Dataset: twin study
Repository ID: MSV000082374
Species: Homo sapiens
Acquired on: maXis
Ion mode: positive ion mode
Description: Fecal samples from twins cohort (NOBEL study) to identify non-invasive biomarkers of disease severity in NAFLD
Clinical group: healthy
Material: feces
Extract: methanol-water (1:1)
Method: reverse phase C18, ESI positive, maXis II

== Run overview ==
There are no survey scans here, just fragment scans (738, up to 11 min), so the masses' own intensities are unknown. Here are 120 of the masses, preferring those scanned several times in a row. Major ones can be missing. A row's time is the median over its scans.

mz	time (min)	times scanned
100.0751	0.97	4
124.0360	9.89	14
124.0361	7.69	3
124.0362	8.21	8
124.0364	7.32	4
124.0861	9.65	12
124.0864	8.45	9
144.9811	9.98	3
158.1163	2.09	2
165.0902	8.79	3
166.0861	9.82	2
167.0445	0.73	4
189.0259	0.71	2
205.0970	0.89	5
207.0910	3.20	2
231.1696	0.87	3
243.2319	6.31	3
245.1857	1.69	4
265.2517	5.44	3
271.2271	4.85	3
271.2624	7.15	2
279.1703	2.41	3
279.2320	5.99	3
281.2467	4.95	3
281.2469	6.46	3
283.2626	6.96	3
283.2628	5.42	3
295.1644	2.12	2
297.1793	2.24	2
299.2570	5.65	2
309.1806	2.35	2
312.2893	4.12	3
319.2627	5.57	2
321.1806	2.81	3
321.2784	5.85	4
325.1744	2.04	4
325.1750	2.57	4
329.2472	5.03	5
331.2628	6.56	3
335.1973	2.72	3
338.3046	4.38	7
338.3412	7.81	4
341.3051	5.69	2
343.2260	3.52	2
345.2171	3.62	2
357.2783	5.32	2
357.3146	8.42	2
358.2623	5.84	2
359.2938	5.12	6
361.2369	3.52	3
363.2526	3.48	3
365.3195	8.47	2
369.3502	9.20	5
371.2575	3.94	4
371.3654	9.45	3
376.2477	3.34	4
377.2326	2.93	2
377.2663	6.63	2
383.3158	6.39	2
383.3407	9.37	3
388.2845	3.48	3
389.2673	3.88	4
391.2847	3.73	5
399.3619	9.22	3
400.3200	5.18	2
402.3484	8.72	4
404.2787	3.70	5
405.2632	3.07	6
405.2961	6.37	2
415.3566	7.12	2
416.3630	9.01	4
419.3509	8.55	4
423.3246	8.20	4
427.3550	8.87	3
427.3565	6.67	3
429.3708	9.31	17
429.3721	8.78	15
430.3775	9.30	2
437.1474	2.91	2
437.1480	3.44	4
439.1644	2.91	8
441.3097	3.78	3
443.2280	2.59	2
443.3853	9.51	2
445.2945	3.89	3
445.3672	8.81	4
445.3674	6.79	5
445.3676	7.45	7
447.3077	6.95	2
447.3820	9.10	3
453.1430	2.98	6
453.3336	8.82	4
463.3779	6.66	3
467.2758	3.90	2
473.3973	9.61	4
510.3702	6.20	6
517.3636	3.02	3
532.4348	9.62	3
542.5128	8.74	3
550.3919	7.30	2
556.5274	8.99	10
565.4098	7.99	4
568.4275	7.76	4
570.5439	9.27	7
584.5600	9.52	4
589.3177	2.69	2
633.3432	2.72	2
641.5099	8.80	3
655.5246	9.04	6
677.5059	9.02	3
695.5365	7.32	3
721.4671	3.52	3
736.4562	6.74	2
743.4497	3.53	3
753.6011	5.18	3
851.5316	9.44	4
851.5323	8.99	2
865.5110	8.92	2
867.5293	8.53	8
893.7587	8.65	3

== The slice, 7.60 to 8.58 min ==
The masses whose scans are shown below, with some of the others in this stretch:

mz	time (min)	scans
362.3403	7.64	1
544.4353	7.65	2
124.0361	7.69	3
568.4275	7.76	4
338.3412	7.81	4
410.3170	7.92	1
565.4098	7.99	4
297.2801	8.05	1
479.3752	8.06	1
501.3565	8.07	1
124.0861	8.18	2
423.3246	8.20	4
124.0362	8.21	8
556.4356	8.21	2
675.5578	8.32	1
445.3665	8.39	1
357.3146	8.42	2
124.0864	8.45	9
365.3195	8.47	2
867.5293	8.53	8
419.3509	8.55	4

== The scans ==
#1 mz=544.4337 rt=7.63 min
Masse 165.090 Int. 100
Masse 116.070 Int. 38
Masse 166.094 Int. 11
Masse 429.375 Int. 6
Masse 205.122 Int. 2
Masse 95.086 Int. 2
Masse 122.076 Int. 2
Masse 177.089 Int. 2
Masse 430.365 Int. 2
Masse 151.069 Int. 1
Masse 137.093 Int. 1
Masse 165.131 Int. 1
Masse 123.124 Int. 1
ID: Likely formula C34H57NO4 ([M+H]+, ion C34H58NO4+). Estimated probability 0.89. Likely class: Prenol lipids.

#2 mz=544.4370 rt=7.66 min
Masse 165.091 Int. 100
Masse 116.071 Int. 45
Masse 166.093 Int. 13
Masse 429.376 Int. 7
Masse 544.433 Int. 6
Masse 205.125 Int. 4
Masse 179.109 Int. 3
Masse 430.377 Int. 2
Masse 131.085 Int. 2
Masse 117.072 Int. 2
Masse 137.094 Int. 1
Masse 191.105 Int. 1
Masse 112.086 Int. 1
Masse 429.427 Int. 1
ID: Likely formula C34H57NO4 ([M+H]+, ion C34H58NO4+). Estimated probability 0.89.

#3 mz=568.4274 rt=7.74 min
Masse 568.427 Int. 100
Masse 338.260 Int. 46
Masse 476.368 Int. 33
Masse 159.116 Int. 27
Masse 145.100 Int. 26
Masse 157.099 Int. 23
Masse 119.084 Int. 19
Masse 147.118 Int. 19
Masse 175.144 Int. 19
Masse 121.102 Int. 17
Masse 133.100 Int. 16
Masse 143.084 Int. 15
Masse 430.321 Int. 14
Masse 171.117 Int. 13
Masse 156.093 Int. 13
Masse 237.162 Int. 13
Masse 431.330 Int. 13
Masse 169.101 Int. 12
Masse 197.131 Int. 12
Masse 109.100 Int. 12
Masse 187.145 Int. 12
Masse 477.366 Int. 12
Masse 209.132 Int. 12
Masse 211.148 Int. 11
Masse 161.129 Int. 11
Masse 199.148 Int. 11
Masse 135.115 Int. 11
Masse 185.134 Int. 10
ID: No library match. No confident formula. Low-mass fragments fit 171.117 C13H15+, 169.101 C13H13+, 159.116 C12H15+, 145.100 C11H13+, 133.100 C10H13+.

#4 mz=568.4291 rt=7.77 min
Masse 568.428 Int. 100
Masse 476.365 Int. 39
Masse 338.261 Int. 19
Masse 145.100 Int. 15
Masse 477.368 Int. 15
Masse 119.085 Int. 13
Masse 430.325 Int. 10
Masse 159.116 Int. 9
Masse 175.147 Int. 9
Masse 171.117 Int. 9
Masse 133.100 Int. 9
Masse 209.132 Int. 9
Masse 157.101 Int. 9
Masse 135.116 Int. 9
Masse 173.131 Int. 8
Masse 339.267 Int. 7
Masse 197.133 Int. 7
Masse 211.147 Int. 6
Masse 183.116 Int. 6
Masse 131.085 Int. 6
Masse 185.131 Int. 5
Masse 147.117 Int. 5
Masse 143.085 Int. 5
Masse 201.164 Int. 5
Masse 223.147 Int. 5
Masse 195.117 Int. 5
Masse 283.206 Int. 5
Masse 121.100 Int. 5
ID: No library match. No confident formula. Low-mass fragments fit 171.117 C13H15+, 159.116 C12H15+, 145.100 C11H13+, 133.100 C10H13+, 119.085 C9H11+.

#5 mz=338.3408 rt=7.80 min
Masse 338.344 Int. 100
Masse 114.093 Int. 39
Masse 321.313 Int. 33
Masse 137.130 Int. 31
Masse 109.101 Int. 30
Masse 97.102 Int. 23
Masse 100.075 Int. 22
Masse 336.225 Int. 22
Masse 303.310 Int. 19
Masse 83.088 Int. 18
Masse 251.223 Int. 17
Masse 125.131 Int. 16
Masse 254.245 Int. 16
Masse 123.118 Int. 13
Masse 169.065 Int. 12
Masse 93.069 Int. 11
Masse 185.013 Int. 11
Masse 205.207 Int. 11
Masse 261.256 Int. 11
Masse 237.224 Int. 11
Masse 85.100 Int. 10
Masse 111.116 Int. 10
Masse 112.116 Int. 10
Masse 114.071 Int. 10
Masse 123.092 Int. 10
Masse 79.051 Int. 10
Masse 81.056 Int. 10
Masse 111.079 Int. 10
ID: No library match. No confident formula. Neutral losses: NH3 to 321.313. Low-mass fragments fit 125.131 C9H17+, 111.116 C8H15+, 109.101 C8H13+, 97.102 C7H13+, 93.069 C7H9+.

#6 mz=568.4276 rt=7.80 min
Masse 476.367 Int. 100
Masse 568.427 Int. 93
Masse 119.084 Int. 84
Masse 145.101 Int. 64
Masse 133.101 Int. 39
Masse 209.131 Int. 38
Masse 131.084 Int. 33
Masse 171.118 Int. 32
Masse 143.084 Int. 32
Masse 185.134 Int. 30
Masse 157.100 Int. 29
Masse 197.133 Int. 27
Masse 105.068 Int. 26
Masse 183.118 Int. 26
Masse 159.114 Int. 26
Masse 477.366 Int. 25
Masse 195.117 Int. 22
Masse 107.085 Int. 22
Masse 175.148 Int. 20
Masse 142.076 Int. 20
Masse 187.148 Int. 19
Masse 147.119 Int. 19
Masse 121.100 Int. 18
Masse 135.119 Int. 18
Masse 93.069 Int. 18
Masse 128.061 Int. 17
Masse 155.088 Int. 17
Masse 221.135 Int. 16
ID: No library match. No confident formula. Neutral losses: C3H9NO2 to 477.366. Low-mass fragments fit 157.100 C12H13+, 145.101 C11H13+, 143.084 C11H11+, 133.101 C10H13+, 119.084 C9H11+.

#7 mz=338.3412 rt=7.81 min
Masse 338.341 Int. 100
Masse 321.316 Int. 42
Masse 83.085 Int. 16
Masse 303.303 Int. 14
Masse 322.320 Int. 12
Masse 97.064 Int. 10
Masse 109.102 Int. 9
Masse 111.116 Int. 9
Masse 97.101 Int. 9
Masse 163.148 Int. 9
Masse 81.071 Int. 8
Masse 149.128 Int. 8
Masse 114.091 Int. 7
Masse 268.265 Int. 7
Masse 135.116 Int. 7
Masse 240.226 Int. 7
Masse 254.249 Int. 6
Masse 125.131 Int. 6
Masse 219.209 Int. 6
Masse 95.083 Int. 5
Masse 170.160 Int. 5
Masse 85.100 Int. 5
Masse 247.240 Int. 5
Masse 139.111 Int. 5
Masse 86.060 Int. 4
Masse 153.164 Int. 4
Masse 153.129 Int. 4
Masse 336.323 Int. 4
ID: A weak lead: FA 22:1 amide, C22H43NO, [M+H]+. Estimated probability 0.53.

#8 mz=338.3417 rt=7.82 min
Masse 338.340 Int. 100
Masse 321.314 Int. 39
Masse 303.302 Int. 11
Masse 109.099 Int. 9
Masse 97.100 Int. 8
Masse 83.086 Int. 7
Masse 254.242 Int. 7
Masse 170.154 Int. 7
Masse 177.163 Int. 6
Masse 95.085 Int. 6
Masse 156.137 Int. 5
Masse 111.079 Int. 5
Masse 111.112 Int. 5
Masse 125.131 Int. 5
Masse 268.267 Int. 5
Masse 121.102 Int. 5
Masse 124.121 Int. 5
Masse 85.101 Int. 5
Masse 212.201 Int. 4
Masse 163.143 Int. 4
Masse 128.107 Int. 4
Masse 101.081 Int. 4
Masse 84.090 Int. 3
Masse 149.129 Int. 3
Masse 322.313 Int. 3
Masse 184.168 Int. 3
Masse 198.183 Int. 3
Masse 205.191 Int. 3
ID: A weak lead: FA 22:1 amide, C22H43NO, [M+H]+. Estimated probability 0.57.

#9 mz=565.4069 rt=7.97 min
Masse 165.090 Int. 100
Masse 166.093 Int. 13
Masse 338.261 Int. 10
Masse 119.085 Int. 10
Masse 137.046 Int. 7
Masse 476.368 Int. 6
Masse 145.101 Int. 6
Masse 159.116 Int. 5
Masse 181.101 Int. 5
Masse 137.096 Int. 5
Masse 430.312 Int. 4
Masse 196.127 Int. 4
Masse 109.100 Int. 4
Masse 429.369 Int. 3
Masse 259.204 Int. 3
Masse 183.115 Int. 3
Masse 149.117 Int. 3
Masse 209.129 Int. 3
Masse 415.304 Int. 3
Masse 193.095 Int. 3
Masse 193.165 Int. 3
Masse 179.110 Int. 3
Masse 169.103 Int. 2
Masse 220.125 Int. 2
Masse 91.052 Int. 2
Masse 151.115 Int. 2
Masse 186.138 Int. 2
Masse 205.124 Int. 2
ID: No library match. No confident formula. Low-mass fragments fit 159.116 C12H15+, 145.101 C11H13+, 119.085 C9H11+.

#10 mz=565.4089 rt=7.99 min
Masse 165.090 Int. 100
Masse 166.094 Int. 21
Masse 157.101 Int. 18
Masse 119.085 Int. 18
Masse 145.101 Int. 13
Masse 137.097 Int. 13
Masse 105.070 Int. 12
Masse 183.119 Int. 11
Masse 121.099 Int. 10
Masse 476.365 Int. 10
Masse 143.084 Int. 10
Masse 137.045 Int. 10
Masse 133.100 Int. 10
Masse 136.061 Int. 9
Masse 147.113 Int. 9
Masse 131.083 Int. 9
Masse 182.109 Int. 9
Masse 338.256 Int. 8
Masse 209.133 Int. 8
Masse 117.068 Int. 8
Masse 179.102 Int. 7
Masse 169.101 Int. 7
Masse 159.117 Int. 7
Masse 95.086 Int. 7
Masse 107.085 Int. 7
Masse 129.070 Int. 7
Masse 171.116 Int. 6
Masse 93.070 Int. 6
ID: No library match. No confident formula. Low-mass fragments fit 157.101 C12H13+, 145.101 C11H13+, 143.084 C11H11+, 119.085 C9H11+, 105.070 C8H9+.

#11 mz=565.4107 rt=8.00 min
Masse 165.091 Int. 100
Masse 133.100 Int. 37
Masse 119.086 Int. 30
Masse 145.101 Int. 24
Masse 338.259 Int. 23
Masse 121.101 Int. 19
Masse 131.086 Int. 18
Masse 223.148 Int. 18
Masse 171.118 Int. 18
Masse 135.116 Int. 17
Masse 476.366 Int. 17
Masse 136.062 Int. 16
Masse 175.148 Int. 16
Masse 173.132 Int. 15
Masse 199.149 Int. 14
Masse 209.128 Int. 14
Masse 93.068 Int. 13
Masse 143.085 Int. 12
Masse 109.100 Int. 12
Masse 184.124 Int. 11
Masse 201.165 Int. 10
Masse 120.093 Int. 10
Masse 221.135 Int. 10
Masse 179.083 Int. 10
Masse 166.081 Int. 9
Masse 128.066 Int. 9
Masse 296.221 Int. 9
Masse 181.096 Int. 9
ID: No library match. No confident formula. Low-mass fragments fit 165.091 C10H13O2+, 145.101 C11H13+, 133.100 C10H13+, 131.086 C10H11+, 121.101 C9H13+.

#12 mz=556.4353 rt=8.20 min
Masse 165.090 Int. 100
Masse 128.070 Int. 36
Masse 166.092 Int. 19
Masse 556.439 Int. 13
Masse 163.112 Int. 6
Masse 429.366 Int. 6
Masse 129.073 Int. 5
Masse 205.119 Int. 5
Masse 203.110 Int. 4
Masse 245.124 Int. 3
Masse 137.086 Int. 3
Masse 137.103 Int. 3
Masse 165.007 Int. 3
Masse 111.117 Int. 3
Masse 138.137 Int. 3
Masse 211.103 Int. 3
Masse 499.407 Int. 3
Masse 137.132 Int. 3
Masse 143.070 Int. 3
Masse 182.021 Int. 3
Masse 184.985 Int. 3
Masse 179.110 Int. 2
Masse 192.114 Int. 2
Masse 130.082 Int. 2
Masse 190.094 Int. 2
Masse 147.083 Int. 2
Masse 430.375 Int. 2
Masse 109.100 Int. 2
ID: Best ion formula, uncertain: C35H58NO4+. A better scan would help confirm this. Estimated probability 0.70.

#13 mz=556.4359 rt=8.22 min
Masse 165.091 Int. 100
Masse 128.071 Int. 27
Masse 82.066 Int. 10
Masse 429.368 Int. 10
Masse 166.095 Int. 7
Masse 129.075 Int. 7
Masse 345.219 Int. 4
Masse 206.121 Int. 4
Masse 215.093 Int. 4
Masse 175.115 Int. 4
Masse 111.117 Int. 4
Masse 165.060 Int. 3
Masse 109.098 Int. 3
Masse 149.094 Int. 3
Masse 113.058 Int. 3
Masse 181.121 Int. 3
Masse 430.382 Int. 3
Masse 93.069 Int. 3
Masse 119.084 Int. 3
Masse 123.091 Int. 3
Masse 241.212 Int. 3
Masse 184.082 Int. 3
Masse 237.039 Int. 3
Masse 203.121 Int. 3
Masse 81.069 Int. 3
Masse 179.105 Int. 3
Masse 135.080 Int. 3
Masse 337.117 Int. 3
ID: Best ion formula, uncertain: C35H58NO4+. Estimated probability 0.71.

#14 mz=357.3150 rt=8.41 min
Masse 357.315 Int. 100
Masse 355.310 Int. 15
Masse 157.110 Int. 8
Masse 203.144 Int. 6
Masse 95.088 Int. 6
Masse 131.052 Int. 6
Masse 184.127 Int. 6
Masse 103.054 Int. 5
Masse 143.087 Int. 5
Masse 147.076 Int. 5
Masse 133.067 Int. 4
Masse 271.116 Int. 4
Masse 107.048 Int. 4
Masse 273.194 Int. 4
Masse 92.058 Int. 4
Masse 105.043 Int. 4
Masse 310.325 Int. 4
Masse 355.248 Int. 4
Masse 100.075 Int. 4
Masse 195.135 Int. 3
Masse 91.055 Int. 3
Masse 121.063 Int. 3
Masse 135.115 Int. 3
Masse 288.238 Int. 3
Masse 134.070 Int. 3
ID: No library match. No confident formula. Low-mass fragments fit 134.070 C7H8N3+, 103.054 C8H7+.

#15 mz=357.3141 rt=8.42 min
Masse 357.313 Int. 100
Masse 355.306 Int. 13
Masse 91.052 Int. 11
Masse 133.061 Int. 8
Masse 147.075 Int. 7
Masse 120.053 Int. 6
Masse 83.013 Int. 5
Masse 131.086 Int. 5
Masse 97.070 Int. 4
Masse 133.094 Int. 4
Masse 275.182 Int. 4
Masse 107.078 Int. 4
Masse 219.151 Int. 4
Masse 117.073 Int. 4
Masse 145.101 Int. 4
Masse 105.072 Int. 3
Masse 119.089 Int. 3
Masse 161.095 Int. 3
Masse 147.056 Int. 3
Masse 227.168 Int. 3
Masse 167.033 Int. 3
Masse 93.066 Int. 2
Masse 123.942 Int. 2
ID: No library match. No confident formula. Low-mass fragments fit 147.075 C5H11N2O3+, 145.101 C11H13+, 131.086 C10H11+, 83.013 C4H3O2+.

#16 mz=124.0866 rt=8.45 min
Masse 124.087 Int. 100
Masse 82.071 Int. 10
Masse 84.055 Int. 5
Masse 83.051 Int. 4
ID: Likely formula C6H9N3 ([M+H]+, ion C6H10N3+).

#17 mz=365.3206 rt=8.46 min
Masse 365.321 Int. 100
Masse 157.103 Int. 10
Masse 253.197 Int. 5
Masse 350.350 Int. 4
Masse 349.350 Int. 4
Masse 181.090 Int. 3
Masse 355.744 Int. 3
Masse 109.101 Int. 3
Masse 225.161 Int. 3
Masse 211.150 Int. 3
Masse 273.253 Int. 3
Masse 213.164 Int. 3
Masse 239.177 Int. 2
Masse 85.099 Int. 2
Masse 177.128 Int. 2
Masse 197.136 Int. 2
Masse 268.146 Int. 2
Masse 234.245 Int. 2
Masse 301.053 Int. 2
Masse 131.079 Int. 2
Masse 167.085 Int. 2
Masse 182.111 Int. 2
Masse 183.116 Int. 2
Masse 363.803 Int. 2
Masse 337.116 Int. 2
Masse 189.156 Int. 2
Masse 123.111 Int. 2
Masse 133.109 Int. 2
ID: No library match. No confident formula. Low-mass fragments fit 109.101 C8H13+.

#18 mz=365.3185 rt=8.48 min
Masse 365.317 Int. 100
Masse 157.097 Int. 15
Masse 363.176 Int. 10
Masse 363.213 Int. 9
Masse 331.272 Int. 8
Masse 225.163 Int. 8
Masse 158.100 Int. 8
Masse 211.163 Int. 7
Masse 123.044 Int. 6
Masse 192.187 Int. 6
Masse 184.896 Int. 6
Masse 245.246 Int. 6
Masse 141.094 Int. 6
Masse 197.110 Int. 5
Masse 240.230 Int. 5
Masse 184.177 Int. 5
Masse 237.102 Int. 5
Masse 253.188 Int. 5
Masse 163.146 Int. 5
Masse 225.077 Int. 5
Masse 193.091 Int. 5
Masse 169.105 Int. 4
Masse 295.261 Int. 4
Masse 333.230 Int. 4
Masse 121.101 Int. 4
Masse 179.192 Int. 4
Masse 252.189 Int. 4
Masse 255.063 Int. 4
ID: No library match. No confident formula. Low-mass fragments fit 123.044 C7H7O2+, 121.101 C9H13+.

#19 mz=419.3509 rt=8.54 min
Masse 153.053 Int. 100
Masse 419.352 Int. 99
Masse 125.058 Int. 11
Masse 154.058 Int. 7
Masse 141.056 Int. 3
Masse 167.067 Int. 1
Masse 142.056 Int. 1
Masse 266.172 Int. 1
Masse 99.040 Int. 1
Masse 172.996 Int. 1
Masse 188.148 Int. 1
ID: Best ion formula, uncertain: C27H47O3+. A better scan would help confirm this. Estimated probability 0.78.

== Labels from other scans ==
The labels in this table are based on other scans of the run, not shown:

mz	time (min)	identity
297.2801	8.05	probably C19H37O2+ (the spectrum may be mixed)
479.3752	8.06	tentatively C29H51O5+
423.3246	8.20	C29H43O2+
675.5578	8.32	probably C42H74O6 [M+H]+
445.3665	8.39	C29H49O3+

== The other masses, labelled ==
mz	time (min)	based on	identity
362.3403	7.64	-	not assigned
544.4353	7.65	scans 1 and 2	probably C34H57NO4 [M+H]+
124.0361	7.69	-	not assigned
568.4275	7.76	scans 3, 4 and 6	not assigned
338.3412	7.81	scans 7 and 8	tentatively FA 22:1 amide, C22H43NO [M+H]+, usually a lab contaminant
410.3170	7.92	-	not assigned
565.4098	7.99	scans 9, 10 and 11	not assigned
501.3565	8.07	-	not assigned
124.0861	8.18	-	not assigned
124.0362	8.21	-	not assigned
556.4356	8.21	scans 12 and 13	tentatively C35H58NO4+
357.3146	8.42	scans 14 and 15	not assigned
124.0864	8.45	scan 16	probably C6H9N3 [M+H]+
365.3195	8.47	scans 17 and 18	not assigned
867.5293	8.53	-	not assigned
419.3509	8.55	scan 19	tentatively C27H47O3+